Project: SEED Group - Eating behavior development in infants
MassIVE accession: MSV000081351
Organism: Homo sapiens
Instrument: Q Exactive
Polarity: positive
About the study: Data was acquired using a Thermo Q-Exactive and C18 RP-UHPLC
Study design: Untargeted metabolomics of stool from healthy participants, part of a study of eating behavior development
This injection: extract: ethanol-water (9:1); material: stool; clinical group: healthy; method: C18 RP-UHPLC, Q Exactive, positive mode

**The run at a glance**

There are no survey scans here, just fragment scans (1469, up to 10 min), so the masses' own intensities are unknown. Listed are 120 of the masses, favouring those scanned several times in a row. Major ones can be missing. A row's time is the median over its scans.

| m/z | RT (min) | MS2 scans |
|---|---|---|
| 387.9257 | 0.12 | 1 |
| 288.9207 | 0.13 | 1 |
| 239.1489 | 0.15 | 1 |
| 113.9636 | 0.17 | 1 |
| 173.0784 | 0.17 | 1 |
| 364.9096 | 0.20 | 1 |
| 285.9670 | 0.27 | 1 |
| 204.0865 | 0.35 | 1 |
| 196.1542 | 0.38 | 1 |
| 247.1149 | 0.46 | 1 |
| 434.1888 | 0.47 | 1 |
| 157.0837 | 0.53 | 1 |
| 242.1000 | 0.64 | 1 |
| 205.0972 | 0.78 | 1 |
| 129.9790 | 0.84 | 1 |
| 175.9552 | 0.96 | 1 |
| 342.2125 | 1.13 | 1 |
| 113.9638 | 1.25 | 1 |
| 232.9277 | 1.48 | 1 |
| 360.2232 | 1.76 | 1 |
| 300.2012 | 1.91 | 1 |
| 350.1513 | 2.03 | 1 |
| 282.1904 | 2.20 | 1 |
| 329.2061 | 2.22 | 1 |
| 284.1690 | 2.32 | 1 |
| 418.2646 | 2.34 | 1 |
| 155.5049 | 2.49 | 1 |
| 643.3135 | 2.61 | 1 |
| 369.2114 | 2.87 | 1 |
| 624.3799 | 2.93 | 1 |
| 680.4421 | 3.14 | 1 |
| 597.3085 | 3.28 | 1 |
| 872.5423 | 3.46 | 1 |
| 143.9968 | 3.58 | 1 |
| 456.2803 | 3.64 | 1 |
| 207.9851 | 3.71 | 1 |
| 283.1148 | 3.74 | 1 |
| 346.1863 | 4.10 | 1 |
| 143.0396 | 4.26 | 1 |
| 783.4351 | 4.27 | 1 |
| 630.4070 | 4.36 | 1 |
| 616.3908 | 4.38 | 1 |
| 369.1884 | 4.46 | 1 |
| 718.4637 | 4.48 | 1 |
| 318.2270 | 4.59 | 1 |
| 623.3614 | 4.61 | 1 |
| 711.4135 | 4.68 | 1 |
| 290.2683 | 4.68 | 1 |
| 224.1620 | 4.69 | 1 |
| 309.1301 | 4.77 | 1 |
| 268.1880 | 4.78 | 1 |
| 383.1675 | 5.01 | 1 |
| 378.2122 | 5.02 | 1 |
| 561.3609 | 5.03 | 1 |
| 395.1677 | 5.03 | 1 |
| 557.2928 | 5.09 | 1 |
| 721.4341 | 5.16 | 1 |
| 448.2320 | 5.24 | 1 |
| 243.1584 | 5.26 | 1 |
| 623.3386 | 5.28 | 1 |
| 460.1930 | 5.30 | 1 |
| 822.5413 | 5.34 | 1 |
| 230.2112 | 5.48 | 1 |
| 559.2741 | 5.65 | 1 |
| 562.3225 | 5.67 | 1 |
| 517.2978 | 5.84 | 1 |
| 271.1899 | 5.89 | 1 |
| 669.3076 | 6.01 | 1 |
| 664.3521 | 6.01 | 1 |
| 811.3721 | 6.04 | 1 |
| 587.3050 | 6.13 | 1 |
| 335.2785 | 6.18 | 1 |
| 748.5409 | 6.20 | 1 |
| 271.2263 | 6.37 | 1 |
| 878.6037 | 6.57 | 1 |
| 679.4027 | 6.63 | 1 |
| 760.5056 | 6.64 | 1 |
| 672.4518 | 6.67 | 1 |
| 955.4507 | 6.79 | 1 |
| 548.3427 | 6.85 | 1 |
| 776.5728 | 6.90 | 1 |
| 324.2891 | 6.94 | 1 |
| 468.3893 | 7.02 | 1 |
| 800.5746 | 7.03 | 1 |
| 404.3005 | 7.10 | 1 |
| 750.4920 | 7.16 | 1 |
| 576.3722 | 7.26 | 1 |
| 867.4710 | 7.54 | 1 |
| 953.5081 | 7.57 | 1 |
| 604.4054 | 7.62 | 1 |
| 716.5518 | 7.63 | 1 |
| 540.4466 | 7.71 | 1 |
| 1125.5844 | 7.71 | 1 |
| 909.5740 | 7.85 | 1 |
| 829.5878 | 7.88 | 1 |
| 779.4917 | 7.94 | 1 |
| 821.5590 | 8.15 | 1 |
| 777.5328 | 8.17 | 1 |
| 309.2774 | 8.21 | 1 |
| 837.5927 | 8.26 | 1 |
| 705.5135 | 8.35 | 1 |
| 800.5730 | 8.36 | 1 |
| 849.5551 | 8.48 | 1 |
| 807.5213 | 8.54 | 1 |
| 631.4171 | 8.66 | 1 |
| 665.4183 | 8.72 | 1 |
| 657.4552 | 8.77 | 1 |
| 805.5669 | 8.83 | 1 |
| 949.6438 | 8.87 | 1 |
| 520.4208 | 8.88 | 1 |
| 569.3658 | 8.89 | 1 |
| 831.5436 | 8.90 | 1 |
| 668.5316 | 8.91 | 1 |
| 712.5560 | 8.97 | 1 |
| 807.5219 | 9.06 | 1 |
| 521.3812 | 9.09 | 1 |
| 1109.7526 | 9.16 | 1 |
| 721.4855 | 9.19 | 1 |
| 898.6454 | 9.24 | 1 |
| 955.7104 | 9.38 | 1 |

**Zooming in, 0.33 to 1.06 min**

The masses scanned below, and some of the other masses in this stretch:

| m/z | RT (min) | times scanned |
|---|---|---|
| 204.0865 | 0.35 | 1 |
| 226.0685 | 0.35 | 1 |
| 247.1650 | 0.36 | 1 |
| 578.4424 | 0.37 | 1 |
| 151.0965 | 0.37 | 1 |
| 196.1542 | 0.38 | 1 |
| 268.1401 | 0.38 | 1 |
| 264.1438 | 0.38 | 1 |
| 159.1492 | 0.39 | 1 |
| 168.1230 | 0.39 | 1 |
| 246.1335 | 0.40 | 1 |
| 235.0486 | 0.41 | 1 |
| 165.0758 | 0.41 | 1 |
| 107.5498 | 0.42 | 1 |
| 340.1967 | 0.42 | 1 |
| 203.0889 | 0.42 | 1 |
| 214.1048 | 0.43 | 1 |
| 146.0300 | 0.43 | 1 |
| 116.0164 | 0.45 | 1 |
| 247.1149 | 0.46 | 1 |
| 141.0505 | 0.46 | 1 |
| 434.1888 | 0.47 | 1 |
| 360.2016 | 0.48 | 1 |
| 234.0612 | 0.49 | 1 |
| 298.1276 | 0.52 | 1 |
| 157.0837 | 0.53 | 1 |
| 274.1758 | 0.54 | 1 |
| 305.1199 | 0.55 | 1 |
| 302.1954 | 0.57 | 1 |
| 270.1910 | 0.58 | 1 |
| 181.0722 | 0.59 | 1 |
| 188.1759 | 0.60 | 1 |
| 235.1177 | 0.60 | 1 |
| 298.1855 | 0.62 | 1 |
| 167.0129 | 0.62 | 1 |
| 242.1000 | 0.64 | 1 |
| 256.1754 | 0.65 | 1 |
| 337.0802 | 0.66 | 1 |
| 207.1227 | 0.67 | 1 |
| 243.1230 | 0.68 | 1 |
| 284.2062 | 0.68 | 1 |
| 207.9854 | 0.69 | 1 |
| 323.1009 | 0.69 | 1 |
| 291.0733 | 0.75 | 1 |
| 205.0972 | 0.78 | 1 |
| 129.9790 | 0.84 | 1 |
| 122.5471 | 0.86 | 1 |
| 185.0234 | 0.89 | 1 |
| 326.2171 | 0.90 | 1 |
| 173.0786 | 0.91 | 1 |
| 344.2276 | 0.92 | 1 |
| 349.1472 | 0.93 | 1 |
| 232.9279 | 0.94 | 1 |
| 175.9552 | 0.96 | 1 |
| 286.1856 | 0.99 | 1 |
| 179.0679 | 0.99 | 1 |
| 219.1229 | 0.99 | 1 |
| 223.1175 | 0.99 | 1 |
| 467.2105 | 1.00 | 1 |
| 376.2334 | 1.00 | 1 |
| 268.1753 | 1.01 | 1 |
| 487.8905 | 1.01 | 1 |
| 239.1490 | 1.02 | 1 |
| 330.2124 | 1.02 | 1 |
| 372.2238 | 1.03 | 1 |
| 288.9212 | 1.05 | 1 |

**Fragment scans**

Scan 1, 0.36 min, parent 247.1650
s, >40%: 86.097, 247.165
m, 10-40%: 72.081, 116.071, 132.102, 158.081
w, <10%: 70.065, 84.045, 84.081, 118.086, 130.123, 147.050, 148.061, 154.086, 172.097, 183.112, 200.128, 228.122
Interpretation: Composition C11H23N2O4+; not identified further.
Peak formulas, by exact mass:
  70.065 = C4H8N+ loss of C7H15NO4
  72.081 = C4H10N+ loss of C7H13NO4
  84.045 = C4H6NO+ loss of C7H17NO3
  84.081 = C5H10N+ loss of C6H13NO4
  86.097 = C5H12N+ loss of C6H11NO4
  116.071 = C5H10NO2+ loss of C6H13NO2
  118.086 = C5H12NO2+ loss of C6H11NO2
  130.123 = C7H16NO+ loss of C4H7NO3
  132.102 = C6H14NO2+ loss of C5H9NO2
  148.061 = C5H10NO4+ loss of C6H13N
  154.086 = C8H12NO2+
  158.081 = C7H12NO3+ loss of C4H11NO
  172.097 = C8H14NO3+ loss of C3H9NO
  183.112 = C9H15N2O2+
  200.128 = C10H18NO3+ loss of CH5NO
  247.165 = precursor

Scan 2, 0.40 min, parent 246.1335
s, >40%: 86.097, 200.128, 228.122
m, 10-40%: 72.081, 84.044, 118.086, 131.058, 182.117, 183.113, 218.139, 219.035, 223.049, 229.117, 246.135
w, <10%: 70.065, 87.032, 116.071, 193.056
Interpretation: Composition C11H20NO5+; not identified further. Class: Carboxylic acids and derivatives.
Peak formulas, by exact mass:
  70.065 = C4H8N+ loss of C7H12O5
  72.081 = C4H10N+ loss of C7H10O5
  84.044 = C4H6NO+ loss of C7H14O4
  86.097 = C5H12N+ loss of C6H8O5
  116.071 = C5H10NO2+ loss of C6H10O3
  118.086 = C5H12NO2+ loss of C6H8O3
  182.117 = C10H16NO2+ loss of CH2O2 + H2O
  200.128 = C10H18NO3+ loss of CH2O2
  218.139 = C10H20NO4+ loss of CO
  246.135 = precursor

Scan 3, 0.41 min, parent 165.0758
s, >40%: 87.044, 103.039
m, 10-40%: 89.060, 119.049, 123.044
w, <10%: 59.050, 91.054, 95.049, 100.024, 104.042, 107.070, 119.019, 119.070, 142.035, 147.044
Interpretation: Likely formula C6H12O5 ([M+H]+, ion C6H13O5+).
Peak formulas, by exact mass:
  59.050 = C3H7O+ loss of C3H6O4
  87.044 = C4H7O2+ loss of C2H6O3
  89.060 = C4H9O2+ loss of C2H4O3
  103.039 = C4H7O3+ loss of C2H6O2
  107.070 = C4H11O3+ loss of C2H2O2
  119.070 = C5H11O3+ loss of CH2O2

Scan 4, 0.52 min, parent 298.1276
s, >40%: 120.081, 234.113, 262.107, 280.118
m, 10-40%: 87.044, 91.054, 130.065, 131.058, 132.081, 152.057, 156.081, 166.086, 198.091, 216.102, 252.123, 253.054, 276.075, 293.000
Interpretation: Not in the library, but it fragments like a known compound (O=CC(NC(Cc1ccccc1)C(=O)O)C(O)C(O)C(O)CO) offset by -30.0106 = -CH2O. Formula C14H19NO6, [M+H]+. The scaffold is a hypothesis.
Peak formulas, by exact mass:
  87.044 = C4H7O2+
  91.054 = C7H7+
  120.081 = C8H10N+ loss of C6H10O6
  130.065 = C9H8N+ loss of C5H12O6
  132.081 = C9H10N+ loss of C5H10O6
  156.081 = C11H10N+
  166.086 = C9H12NO2+ loss of C5H8O4
  198.091 = C13H12NO+
  216.102 = C13H14NO2+
  234.113 = C13H16NO3+ loss of CH2O2 + H2O
  252.123 = C13H18NO4+ loss of CH2O2
  262.107 = C14H16NO4+ loss of 2 H2O
  280.118 = C14H18NO5+ loss of H2O

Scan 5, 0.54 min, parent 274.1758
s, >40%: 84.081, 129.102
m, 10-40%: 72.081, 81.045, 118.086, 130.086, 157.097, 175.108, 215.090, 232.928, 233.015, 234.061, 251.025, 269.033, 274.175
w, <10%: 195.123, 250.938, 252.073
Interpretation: Composition C12H24N3O4+; not identified further. Class: Carboxylic acids and derivatives.
Peak formulas, by exact mass:
  72.081 = C4H10N+
  81.045 = C4H5N2+ loss of C8H19NO4
  84.081 = C5H10N+ loss of C7H14N2O4
  118.086 = C5H12NO2+ loss of C7H12N2O2
  129.102 = C6H13N2O+ loss of C6H11NO3
  130.086 = C6H12NO2+ loss of C6H12N2O2
  157.097 = C7H13N2O2+ loss of C5H11NO2
  175.108 = C7H15N2O3+ loss of C5H9NO
  274.175 = precursor
Possible structures for C12H23N3O4 [M+H]+ (probability):
  Gly-Val-Val, CC(C)C(NC(=O)C(NC(=O)CN)C(C)C)C(=O)O, p=14%
  CCC(NC(C)=O)C(=O)NC(CCCCN)C(=O)O (in silico), p=3%
  none of these, p=83%

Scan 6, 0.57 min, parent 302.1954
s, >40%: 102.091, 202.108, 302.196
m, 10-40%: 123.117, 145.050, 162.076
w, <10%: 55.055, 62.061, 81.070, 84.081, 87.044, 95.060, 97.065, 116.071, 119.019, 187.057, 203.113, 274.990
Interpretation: Likely formula C15H27NO5 ([M+H]+, ion C15H28NO5+).
Peak formulas, by exact mass:
  62.061 = C2H8NO+
  81.070 = C6H9+
  84.081 = C5H10N+
  87.044 = C4H7O2+
  102.091 = C5H12NO+
  116.071 = C5H10NO2+ loss of C10H18O3
  123.117 = C9H15+ loss of C6H13NO5
  145.050 = C6H9O4+ loss of C9H19NO
  162.076 = C6H12NO4+ loss of C9H16O
  202.108 = C9H16NO4+ loss of C6H12O
  302.196 = precursor

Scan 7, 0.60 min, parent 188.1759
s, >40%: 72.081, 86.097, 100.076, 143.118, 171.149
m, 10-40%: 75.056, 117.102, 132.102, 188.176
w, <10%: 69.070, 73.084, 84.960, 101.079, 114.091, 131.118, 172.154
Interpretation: Formula C9H21N3O, ion [M+H]+. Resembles N1-Acetylspermidine (CC(=O)NCCCNCCCCN) but not peak for peak; possibly an isomer. Compound class: Carboximidic acids and derivatives.
Peak formulas, by exact mass:
  72.081 = C4H10N+ loss of C5H12N2O
  86.097 = C5H12N+ loss of C4H10N2O
  100.076 = C5H10NO+ loss of C4H12N2
  114.091 = C6H12NO+ loss of C3H10N2
  117.102 = C5H13N2O+ loss of C4H9N
  131.118 = C6H15N2O+ loss of C3H7N
  143.118 = C7H15N2O+ loss of C2H7N
  171.149 = C9H19N2O+ loss of NH3
  188.176 = precursor

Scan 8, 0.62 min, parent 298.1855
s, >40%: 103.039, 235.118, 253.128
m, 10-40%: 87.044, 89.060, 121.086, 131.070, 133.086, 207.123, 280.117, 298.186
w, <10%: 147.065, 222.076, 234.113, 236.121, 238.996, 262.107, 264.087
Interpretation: Likely formula C12H24O7 ([M+NH4]+, ion C12H28NO7+). Class: Carboxylic acids and derivatives.
Peak formulas, by exact mass:
  87.044 = C4H7O2+
  89.060 = C4H9O2+
  103.039 = C4H7O3+
  121.086 = C5H13O3+ loss of C7H15NO4
  131.070 = C6H11O3+
  147.065 = C6H11O4+
  207.123 = C9H19O5+ loss of C3H9NO2
  235.118 = C10H19O6+
  253.128 = C10H21O7+ loss of C2H7N
  298.186 = precursor
Possible structures for C12H24O7 [M+NH4]+ (probability):
  CCOC(=O)COCCOCCOCCOCCO, p=48%
  none of these, p=52%

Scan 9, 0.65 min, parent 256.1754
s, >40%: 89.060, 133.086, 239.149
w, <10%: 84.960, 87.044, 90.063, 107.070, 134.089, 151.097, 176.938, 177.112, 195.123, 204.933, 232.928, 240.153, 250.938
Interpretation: C10H22O6, [M+NH4]+: pentaethylene glycol or an isomer (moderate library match). OCCOCCOCCOCCOCCO.
Peak formulas, by exact mass:
  87.044 = C4H7O2+
  89.060 = C4H9O2+
  177.112 = C8H17O4+

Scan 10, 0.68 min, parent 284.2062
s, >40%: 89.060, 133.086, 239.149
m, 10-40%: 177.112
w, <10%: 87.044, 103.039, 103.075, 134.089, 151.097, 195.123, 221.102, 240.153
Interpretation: [M+NH4]+ of C12H26O6; best candidate, uncertain: 3,6,9,12,15-Pentaoxaheptadecan-1-ol, CCOCCOCCOCCOCCOCCO. Class: Organooxygen compounds.
Peak formulas, by exact mass:
  89.060 = C4H9O2+
  103.039 = C4H7O3+
  151.097 = C6H15O4+ loss of C6H15NO2
  195.123 = C8H19O5+ loss of C4H11NO
  239.149 = C10H23O6+ loss of C2H7N
Possible structures for C12H26O6 [M+NH4]+ (probability):
  3,6,9,12,15-Pentaoxaheptadecan-1-ol, CCOCCOCCOCCOCCOCCO, p=55%
  none of these, p=45%

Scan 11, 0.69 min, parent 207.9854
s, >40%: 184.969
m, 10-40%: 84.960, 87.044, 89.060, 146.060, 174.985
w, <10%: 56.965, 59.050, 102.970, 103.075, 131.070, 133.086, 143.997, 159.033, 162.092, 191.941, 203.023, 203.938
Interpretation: Reads as calcium adduct ion (CaC6H6N3OS+).

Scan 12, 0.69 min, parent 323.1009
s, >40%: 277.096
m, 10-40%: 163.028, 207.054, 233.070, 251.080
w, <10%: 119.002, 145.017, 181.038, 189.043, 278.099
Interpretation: Reads as metal adduct ion.

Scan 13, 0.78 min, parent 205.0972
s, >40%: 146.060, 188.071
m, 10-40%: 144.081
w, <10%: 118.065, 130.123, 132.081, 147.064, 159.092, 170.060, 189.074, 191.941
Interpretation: Putatively Tryptophan (C11H12N2O2, [M+H]+): NC(Cc1c[nH]c2ccccc12)C(=O)O Could also be O=C(O)CNCc1c[nH]c2ccccc12. (Organoheterocyclic compounds > Indoles and derivatives).
Peak formulas, by exact mass:
  118.065 = C8H8N+ loss of C3H5NO2
  132.081 = C9H10N+ loss of C2H3NO2
  144.081 = C10H10N+ loss of CH3NO2
  146.060 = C9H8NO+ loss of C2H5NO
  159.092 = C10H11N2+ loss of CH2O2
  170.060 = C11H8NO+ loss of H2O + NH3
  188.071 = C11H10NO2+ loss of NH3

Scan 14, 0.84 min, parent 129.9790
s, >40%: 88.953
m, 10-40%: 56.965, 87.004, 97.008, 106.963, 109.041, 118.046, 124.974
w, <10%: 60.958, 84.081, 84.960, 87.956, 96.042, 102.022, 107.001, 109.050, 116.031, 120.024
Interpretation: Unknown.

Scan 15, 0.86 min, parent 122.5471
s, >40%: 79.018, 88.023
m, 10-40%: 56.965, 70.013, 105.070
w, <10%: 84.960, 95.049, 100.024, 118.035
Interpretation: Not annotated.

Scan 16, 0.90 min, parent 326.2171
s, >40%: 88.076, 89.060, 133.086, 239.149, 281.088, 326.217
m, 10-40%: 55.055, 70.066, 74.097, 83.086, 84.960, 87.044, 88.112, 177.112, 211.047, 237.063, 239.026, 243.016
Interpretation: Composition C14H32NO7+; not identified further. This ion alone may not settle the call.
Peak formulas, by exact mass:
  55.055 = C4H7+
  70.066 = C4H8N+
  74.097 = C4H12N+
  83.086 = C6H11+
  87.044 = C4H7O2+
  88.076 = C4H10NO+
  88.112 = C5H14N+
  89.060 = C4H9O2+
  177.112 = C8H17O4+ loss of C6H15NO3
  239.149 = C10H23O6+ loss of C4H9NO
  326.217 = precursor

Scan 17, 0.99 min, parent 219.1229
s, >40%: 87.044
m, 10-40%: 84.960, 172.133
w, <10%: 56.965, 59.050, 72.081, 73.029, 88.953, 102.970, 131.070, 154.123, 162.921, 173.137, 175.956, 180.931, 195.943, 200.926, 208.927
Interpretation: Best ion formula, uncertain: C10H19O5+. This scan alone may not settle the call.
Peak formulas, by exact mass:
  59.050 = C3H7O+ loss of C7H12O4
  87.044 = C4H7O2+ loss of C6H12O3

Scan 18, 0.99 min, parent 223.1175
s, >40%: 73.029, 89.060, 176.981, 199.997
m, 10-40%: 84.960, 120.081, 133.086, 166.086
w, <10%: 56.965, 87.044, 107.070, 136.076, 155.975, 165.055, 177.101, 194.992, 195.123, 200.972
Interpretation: Fragments with one fitting formula: 136.076 C8H10NO+, 120.081 C8H10N+, 89.060 C4H9O2+, 73.029 C3H5O2+. Commonly read as 120.081 (phenylalanine immonium), 89.060 (polyethylene glycol unit), though other structures fit.

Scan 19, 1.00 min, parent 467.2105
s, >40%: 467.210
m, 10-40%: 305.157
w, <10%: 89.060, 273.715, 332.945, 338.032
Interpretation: Best ion formula, uncertain: C18H36NaO12+.
Peak formulas, by exact mass:
  89.060 = C4H9O2+
  305.157 = C12H26NaO7+ loss of C6H10O5
  467.210 = precursor

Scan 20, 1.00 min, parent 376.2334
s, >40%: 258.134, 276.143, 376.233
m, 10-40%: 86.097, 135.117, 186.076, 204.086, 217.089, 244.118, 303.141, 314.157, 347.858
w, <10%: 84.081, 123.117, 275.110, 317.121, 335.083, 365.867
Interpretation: Candidate ion formulas, none certain: C18H34NO7+, score 0.20. Fragments with one fitting formula: 135.117 C10H15+, 123.117 C9H15+, 86.097 C5H12N+, 84.081 C5H10N+. Commonly read as 86.097 (leucine or isoleucine immonium), though other structures fit.

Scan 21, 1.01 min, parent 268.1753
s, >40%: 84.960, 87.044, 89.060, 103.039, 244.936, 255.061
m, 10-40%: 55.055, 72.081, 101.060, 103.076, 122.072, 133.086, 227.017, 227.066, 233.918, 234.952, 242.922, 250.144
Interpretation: Best ion formula, uncertain: C11H26NO6+. The call may need more than this one scan.

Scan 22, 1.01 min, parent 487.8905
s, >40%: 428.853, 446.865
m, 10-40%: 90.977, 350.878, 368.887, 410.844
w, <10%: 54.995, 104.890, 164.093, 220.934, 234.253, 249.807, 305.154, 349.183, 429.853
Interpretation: Reads as inorganic or metal-containing ion.

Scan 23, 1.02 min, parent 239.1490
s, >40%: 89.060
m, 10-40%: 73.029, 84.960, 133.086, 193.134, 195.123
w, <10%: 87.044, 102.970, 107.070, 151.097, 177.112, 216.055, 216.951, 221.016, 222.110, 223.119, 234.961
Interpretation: Composition C10H23O6+; not identified further. Class: Organooxygen compounds.
Peak formulas, by exact mass:
  73.029 = C3H5O2+
  89.060 = C4H9O2+ loss of C6H14O4
  177.112 = C8H17O4+ loss of C2H6O2
  195.123 = C8H19O5+ loss of C2H4O

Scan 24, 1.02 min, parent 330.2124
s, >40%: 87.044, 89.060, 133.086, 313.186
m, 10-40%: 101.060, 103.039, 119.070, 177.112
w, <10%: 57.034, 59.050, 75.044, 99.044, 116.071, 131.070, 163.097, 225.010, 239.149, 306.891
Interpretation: Likely formula C13H28O8 ([M+NH4]+, ion C13H32NO8+). Class: Glycerolipids.
Peak formulas, by exact mass:
  57.034 = C3H5O+
  59.050 = C3H7O+
  75.044 = C3H7O2+
  87.044 = C4H7O2+
  89.060 = C4H9O2+
  99.044 = C5H7O2+
  101.060 = C5H9O2+
  103.039 = C4H7O3+
  119.070 = C5H11O3+
  131.070 = C6H11O3+
  163.097 = C7H15O4+
  177.112 = C8H17O4+
  239.149 = C10H23O6+ loss of C3H9NO2
  313.186 = C13H29O8+ loss of NH3
Possible structures for C13H28O8 [M+NH4]+ (probability):
  OCCOCCOCCOCC(O)COCCOCCO (in silico), p=7%
  OCCOCCOCCOCCOCC(O)COCCO (in silico), p=4%
  pentaerythritol ethoxylate (3/4 EO/OH), OCCOCC(COCCO)(COCCO)COCCO, p=3%
  none of these, p=86%

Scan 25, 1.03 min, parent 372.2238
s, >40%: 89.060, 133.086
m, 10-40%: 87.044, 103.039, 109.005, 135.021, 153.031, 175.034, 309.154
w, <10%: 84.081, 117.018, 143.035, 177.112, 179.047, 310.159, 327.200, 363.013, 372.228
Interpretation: Fragments with one fitting formula: 117.018 C4H5O4+, 103.039 C4H7O3+, 89.060 C4H9O2+, 87.044 C4H7O2+. Commonly read as 89.060 (polyethylene glycol unit), though other structures fit.

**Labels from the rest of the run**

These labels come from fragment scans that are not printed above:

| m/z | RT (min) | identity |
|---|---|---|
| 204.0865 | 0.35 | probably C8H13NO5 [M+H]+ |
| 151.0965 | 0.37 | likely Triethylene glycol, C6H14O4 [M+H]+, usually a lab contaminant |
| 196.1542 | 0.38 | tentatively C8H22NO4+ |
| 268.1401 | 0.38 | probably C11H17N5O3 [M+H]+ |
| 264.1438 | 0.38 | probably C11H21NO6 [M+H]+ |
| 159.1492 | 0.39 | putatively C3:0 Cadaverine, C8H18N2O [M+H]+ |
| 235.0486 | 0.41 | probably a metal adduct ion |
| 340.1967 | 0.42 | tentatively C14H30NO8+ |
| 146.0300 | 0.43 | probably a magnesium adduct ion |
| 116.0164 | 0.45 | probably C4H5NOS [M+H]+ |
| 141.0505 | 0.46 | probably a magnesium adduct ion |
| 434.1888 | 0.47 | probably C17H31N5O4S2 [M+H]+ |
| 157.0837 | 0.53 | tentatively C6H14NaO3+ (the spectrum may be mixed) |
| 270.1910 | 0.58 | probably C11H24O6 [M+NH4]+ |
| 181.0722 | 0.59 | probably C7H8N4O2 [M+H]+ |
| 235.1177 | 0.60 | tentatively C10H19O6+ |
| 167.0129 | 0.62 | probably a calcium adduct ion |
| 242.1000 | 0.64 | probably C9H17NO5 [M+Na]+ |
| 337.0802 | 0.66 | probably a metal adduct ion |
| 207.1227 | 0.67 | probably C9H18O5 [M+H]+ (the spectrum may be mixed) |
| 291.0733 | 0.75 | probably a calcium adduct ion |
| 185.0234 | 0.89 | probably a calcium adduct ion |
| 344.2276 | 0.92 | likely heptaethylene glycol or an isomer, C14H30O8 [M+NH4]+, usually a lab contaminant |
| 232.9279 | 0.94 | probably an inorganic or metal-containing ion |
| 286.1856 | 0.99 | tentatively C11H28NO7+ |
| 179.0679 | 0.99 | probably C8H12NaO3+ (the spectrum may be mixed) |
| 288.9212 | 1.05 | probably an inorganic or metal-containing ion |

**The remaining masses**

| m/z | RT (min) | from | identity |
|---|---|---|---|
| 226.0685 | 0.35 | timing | probably [M+Na]+ of the molecule that gives 204.0865 (C8H13NO5) |
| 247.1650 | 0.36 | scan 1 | C11H23N2O4+ |
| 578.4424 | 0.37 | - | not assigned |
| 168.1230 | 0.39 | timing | probably [M+NH4]+ of the molecule that gives 151.0965 (likely Triethylene glycol), usually a lab contaminant |
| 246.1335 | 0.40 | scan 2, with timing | probably [M+H-H2O]+ of the molecule that gives 264.1438 (C11H21NO6) |
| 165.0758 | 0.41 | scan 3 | probably C6H12O5 [M+H]+ |
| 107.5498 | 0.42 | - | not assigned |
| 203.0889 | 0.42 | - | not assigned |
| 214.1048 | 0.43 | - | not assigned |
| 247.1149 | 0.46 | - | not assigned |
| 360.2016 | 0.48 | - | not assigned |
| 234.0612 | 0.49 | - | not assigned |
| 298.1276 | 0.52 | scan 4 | probably C14H19NO6 [M+H]+ |
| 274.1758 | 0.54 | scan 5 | C12H24N3O4+ |
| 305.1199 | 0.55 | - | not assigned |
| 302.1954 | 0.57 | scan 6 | probably C15H27NO5 [M+H]+ |
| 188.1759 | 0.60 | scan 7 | tentatively N1-Acetylspermidine or an isomer, C9H21N3O [M+H]+ |
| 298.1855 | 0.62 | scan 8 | probably C12H24O7 [M+NH4]+ |
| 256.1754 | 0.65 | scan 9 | tentatively pentaethylene glycol or an isomer, C10H22O6 [M+NH4]+, usually a lab contaminant |
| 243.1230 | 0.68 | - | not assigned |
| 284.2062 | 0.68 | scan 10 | tentatively 3,6,9,12,15-Pentaoxaheptadecan-1-ol, C12H26O6 [M+NH4]+, usually a lab contaminant |
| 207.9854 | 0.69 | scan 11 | probably a calcium adduct ion |
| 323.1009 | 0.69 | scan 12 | probably a metal adduct ion |
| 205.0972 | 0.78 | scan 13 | putatively Tryptophan or an isomer, C11H12N2O2 [M+H]+ |
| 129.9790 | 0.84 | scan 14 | not assigned |
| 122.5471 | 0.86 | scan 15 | not assigned |
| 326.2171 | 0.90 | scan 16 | probably C14H32NO7+ |
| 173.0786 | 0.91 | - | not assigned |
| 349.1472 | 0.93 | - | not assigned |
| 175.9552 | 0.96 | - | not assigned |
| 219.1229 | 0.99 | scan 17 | tentatively C10H19O5+ |
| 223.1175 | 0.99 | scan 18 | not assigned |
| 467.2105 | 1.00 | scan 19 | tentatively C18H36NaO12+ |
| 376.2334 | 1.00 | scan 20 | not assigned |
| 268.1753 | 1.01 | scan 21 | tentatively C11H26NO6+ |
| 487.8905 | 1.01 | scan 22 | probably an inorganic or metal-containing ion |
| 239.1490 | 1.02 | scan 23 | C10H23O6+ |
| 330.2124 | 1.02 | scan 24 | probably C13H28O8 [M+NH4]+ |
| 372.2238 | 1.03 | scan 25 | not assigned |

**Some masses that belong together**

- At 0.35 min, 2 masses probably come from one molecule, C8H13NO5: 204.0865 [M+H]+ and 226.0685 [M+Na]+.
- At 0.37 min, 2 masses probably come from one molecule, likely Triethylene glycol (C6H14O4), usually a lab contaminant: 151.0965 [M+H]+ and 168.1230 [M+NH4]+.
- At 0.38 min, 2 masses probably come from one molecule, C11H21NO6: 264.1438 [M+H]+ and 246.1335 [M+H-H2O]+.